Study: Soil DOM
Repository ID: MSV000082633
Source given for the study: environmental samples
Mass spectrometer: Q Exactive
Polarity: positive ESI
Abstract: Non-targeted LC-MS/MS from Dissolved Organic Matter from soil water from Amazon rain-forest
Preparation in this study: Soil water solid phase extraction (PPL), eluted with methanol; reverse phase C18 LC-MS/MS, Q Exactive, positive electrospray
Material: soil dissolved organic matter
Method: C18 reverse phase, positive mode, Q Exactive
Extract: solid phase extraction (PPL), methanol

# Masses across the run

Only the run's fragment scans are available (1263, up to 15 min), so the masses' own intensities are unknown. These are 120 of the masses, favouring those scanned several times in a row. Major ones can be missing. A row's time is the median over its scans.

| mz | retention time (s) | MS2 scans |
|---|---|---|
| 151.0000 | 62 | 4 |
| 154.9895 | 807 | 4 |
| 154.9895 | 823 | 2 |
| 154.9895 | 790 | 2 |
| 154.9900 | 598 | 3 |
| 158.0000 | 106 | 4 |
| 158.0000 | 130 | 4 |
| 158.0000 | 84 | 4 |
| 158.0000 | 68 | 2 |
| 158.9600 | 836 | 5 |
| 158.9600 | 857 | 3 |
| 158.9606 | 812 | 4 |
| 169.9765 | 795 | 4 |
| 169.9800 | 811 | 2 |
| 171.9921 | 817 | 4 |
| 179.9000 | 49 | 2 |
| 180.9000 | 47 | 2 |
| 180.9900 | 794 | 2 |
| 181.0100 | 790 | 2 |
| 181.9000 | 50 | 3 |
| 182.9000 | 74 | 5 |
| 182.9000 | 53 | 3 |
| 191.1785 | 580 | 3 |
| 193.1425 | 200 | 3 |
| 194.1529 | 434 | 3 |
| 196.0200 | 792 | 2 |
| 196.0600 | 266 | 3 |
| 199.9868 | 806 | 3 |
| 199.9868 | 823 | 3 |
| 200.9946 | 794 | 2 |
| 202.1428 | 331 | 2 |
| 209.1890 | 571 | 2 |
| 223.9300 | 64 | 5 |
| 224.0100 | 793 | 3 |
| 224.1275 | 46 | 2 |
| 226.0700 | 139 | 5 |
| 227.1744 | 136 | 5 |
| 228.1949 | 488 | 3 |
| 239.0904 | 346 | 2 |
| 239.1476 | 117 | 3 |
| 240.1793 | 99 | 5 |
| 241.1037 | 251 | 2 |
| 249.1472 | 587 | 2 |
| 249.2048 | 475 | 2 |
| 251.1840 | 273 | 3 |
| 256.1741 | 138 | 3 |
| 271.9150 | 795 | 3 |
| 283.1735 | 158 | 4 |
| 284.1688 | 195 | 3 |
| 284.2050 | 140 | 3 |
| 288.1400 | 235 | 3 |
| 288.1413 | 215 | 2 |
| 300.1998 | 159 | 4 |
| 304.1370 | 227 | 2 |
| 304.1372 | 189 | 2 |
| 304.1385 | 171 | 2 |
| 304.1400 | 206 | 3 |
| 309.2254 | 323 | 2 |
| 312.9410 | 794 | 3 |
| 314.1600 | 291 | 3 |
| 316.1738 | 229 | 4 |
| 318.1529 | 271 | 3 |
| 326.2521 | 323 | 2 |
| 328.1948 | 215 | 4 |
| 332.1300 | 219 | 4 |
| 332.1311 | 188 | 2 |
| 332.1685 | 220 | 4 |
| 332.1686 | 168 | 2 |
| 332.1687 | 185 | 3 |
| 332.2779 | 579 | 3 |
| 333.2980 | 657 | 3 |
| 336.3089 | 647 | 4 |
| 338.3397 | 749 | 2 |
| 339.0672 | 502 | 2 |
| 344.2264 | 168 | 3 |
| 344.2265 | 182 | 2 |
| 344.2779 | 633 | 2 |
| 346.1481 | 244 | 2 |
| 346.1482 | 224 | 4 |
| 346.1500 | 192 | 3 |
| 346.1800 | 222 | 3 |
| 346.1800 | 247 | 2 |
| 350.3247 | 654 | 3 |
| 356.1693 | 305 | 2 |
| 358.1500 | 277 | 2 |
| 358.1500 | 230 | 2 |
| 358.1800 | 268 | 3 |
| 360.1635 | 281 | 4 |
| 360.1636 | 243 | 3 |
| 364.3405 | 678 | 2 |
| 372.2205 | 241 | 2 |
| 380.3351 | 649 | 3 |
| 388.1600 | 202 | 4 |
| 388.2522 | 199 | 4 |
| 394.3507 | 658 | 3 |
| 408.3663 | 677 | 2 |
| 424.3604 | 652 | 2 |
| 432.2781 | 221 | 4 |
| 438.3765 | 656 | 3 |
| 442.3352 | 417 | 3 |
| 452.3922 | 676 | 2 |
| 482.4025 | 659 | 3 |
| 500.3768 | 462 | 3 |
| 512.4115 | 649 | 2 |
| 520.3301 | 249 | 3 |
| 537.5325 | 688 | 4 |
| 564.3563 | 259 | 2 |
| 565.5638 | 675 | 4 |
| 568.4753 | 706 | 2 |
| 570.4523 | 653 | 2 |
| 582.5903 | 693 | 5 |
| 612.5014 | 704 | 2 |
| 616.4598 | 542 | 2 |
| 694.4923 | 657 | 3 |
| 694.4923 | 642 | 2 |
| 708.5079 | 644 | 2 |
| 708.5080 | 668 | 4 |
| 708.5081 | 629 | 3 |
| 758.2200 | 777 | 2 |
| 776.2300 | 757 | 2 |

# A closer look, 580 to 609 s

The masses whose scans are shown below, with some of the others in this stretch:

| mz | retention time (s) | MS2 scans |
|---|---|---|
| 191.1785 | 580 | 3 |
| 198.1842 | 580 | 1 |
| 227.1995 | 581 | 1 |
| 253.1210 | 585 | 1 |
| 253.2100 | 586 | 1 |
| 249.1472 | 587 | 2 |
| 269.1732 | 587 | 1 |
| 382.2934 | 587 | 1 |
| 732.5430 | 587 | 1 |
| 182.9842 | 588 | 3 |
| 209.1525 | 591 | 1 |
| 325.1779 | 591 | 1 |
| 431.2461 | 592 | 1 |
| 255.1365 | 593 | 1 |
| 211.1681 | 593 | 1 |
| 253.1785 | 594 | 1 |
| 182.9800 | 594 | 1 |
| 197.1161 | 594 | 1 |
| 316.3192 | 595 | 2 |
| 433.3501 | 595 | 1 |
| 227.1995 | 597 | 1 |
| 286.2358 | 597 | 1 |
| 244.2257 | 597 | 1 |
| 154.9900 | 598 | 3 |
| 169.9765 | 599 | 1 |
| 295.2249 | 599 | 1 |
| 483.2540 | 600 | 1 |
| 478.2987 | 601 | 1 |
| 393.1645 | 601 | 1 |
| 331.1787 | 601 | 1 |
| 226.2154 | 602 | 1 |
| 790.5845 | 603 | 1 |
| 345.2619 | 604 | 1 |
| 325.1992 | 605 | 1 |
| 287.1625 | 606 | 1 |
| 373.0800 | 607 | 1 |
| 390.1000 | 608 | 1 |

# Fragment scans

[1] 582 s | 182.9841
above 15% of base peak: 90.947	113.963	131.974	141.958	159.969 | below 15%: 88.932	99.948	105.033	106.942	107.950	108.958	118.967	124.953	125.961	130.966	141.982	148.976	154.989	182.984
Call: Likely inorganic or metal-containing ion. (p = 0.80)

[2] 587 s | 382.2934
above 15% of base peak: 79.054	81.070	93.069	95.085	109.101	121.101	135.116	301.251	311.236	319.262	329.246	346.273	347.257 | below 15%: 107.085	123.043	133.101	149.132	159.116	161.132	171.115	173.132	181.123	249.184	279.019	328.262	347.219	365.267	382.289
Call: The ion is C22H40NO4+. (p = 0.96).
Fragment ions: 79.054 C6H7+; 81.070 C6H9+; 93.069 C7H9+; 95.085 C7H11+; 107.085 C8H11+; 109.101 C8H13+; 121.101 C9H13+; 123.043 C7H7O2+; 133.101 C10H13+; 135.116 C10H15+; 149.132 C11H17+; 159.116 C12H15+; 161.132 C12H17+; 171.115 C13H15+; 173.132 C13H17+; 249.184 C16H25O2+; 301.251 C21H33O+; 311.236 C22H31O+; 319.262 C21H35O2+ loss of CH5NO2; 328.262 C22H34NO+ loss of 3 H2O; 329.246 C22H33O2+ loss of 2 H2O + NH3; 346.273 C22H36NO2+ loss of 2 H2O; 347.257 C22H35O3+ loss of H2O + NH3; 365.267 C22H37O4+ loss of NH3; 382.289 C22H40NO4+ (precursor)

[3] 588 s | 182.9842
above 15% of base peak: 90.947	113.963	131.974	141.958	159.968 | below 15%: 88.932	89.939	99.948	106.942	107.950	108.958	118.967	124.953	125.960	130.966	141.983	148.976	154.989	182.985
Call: Likely inorganic or metal-containing ion. (p = 0.80)

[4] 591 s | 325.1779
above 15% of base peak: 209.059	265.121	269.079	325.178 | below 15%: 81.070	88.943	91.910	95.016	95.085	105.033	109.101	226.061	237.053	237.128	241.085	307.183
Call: Tentative composition C21H25O3+. (p = 0.73).
Fragment ions: 81.070 C6H9+; 95.085 C7H11+; 105.033 C7H5O+; 109.101 C8H13+; 209.059 C14H9O2+; 226.061 C14H10O3+•; 241.085 C15H13O3+ loss of C6H12; 265.121 C18H17O2+ loss of C3H8O; 325.178 C21H25O3+ (precursor)
Candidates for C21H24O3 [M+H]+, with the chance of each: 3-heptoxy-3-phenyl-2-benzofuran-1-one, CCCCCCCOC1(c2ccccc2)OC(=O)c2ccccc21: 0.17; none of these: 0.83

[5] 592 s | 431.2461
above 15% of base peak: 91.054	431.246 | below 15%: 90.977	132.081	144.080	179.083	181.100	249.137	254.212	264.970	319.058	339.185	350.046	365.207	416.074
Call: The ion is C31H31N2+. (p = 0.97).
Fragment ions: 91.054 C7H7+; 144.080 C10H10N+; 181.100 C14H13+; 249.137 C17H17N2+; 431.246 C31H31N2+ (precursor)

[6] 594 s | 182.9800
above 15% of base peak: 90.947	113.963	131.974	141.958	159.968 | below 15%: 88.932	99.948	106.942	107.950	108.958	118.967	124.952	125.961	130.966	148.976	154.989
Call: Likely inorganic or metal-containing ion. (p = 0.80)

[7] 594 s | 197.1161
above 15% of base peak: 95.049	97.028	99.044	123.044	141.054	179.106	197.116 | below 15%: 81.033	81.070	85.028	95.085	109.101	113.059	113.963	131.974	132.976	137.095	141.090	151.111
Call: The ion is C11H17O3+. (p = 1.00).
Fragment ions: 95.049 C6H7O+; 97.028 C5H5O2+; 99.044 C5H7O2+ loss of C6H10O; 109.101 C8H13+ loss of C3H4O3; 123.044 C7H7O2+ loss of C4H10O; 137.095 C9H13O+ loss of C2H4O2; 141.054 C7H9O3+ loss of C4H8; 141.090 C8H13O2+ loss of C3H4O; 151.111 C10H15O+ loss of CH2O2; 179.106 C11H15O2+ loss of H2O; 197.116 C11H17O3+ (precursor)

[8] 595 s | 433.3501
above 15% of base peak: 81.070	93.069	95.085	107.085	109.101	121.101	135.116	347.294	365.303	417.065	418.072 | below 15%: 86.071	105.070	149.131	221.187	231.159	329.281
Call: Tentative composition C24H49O6+. (p = 0.85).
Fragment ions: 81.070 C6H9+; 93.069 C7H9+; 95.085 C7H11+; 105.070 C8H9+; 107.085 C8H11+; 109.101 C8H13+; 121.101 C9H13+; 135.116 C10H15+; 149.131 C11H17+; 231.159 C12H23O4+; 347.294 C23H39O2+; 365.303 C23H41O3+
Candidates for C24H48O6 [M+H]+, with the chance of each: 3-(2,3-Dihydroxypropoxy)-2-hydroxypropyl stearate, CCCCCCCCCCCCCCCCCC(=O)OCC(O)COCC(O)CO: 0.05; Tetrasclerol F, CCCCCCCCCC(O)C(O)CCC(O)C(O)CCCCCCCCC(=O)O: 0.04; 2,2-bis(2,3-dihydroxypropyl)-16-methylheptadecanoic acid, CC(C)CCCCCCCCCCCCCC(CC(O)CO)(CC(O)CO)C(=O)O: 0.04; none of these: 0.87

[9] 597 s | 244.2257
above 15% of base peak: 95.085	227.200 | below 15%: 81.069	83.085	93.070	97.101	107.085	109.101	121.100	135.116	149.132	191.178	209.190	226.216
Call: Likely formula C14H26O2 ([M+NH4]+, ion C14H30NO2+). (p = 0.91).
Fragment ions: 83.085 C6H11+; 95.085 C7H11+; 107.085 C8H11+; 109.101 C8H13+; 121.100 C9H13+; 191.178 C14H23+ loss of 2 H2O + NH3; 226.216 C14H28NO+ loss of H2O; 227.200 C14H27O2+ loss of NH3

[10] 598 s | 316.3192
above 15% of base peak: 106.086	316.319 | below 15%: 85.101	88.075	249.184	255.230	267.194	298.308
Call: The ion is C19H42NO2+. (p = 1.00).
Fragment ions: 85.101 C6H13+; 298.308 C19H40NO+ loss of H2O; 316.319 C19H42NO2+ (precursor)

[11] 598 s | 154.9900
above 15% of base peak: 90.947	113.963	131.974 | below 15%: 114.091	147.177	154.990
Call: Likely inorganic or metal-containing ion. (p = 0.65)

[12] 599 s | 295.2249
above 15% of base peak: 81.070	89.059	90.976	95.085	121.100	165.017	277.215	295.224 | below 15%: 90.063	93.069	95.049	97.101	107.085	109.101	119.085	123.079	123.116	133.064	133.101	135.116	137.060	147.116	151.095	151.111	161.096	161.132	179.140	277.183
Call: Likely formula C18H30O3 ([M+H]+, ion C18H31O3+). (p = 0.72).
Fragment ions: 81.070 C6H9+; 93.069 C7H9+; 95.049 C6H7O+; 95.085 C7H11+; 97.101 C7H13+; 107.085 C8H11+; 109.101 C8H13+; 119.085 C9H11+; 121.100 C9H13+; 123.079 C8H11O+; 123.116 C9H15+; 133.064 C9H9O+; 133.101 C10H13+; 135.116 C10H15+; 137.060 C8H9O2+; 147.116 C11H15+; 151.111 C10H15O+; 161.096 C11H13O+; 161.132 C12H17+; 277.215 C18H29O2+ loss of H2O; 295.224 C18H31O3+ (precursor)

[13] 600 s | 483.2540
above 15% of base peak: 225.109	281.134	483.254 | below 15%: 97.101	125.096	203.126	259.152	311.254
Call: Likely formula C23H40O9 ([M+Na]+, ion C23H40NaO9+). (p = 0.98). Likely class: Glycerolipids.
Fragment ions: 97.101 C7H13+; 125.096 C8H13O+; 225.109 C10H18NaO4+; 281.134 C13H22NaO5+; 311.254 C17H36NaO3+; 483.254 C23H40NaO9+ (precursor)

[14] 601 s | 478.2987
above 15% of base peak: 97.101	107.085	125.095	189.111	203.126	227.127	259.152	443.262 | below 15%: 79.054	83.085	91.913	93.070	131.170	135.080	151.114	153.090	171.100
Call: Appears at about the same time as scan 13, and together they fit one molecule, C23H40O9, as [M+Na]+ there and [M+NH4]+ here. That would make the ion C23H44NO9+.
Fragment ions: 79.054 C6H7+; 83.085 C6H11+; 97.101 C7H13+; 107.085 C8H11+; 125.095 C8H13O+; 135.080 C9H11O+; 153.090 C9H13O2+; 171.100 C9H15O3+; 189.111 C9H17O4+; 203.126 C10H19O4+; 227.127 C12H19O4+; 259.152 C13H23O5+; 443.262 C23H39O8+ loss of H2O + NH3

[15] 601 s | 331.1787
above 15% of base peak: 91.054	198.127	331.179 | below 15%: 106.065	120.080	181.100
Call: Likely formula C22H22N2O ([M+H]+, ion C22H23N2O+). (p = 0.97).
Fragment ions: 91.054 C7H7+; 106.065 C7H8N+; 120.080 C8H10N+; 181.100 C14H13+; 198.127 C14H16N+; 331.179 C22H23N2O+ (precursor)

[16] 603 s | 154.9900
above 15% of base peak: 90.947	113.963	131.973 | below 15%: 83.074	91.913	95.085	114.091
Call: Likely inorganic or metal-containing ion. (p = 0.80)

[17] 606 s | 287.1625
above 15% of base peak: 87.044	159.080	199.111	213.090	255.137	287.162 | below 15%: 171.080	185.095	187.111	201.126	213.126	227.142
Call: The ion is C18H23O3+. (p = 0.99).
Fragment ions: 87.044 C4H7O2+; 159.080 C11H11O+; 199.111 C14H15O+ loss of C4H8O2; 201.126 C14H17O+ loss of C4H6O2; 213.090 C14H13O2+ loss of C4H10O; 227.142 C16H19O+ loss of C2H4O2; 255.137 C17H19O2+ loss of CH4O; 287.162 C18H23O3+ (precursor)

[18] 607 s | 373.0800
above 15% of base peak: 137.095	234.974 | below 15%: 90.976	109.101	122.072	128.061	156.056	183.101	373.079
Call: Fragments with one fitting formula: 137.095 C9H13O+, 109.101 C8H13+.

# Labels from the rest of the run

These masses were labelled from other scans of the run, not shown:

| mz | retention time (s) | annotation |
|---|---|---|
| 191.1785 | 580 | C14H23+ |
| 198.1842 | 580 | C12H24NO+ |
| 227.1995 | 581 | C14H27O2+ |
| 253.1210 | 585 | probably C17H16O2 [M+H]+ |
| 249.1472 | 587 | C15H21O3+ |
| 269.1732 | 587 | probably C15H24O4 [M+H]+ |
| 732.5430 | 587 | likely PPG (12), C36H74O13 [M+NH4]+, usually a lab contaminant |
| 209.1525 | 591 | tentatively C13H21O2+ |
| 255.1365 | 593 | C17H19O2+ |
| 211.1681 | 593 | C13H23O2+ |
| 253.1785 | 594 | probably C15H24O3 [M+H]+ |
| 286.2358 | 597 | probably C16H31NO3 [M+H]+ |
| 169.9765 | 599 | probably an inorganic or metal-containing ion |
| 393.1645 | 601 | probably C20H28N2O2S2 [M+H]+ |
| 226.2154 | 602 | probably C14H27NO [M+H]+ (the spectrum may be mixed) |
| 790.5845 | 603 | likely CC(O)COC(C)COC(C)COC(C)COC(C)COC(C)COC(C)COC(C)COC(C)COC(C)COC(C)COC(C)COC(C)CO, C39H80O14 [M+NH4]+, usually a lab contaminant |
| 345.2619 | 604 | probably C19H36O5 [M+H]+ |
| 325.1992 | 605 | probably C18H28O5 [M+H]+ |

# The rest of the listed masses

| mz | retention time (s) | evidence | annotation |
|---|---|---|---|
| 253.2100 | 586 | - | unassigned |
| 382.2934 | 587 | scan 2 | C22H40NO4+ |
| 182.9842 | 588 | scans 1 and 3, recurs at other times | probably an inorganic or metal-containing ion (perhaps background, or a peak's tail) |
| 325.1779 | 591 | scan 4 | tentatively C21H25O3+ |
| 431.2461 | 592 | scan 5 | C31H31N2+ |
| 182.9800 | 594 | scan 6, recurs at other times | probably an inorganic or metal-containing ion (perhaps background, or a peak's tail) |
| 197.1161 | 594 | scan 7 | C11H17O3+ |
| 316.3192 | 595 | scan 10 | C19H42NO2+ |
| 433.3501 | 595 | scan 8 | tentatively C24H49O6+ |
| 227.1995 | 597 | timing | probably [M+H]+ of the molecule that gives 244.2257 (C14H26O2) |
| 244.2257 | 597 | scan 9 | probably C14H26O2 [M+NH4]+ |
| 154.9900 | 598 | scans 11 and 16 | probably an inorganic or metal-containing ion |
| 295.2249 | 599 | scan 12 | probably C18H30O3 [M+H]+ |
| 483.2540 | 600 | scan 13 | probably C23H40O9 [M+Na]+ |
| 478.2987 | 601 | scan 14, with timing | probably [M+NH4]+ of the molecule that gives 483.2540 (C23H40O9) |
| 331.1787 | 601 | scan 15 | probably C22H22N2O [M+H]+ |
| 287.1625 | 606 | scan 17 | C18H23O3+ |
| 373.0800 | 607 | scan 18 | unassigned |
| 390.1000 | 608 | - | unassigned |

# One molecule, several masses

- At 597 s, 2 masses probably come from one molecule, C14H26O2: 244.2257 [M+NH4]+ and 227.1995 [M+H]+.
- At 600 s, 2 masses probably come from one molecule, C23H40O9: 483.2540 [M+Na]+ and 478.2987 [M+NH4]+.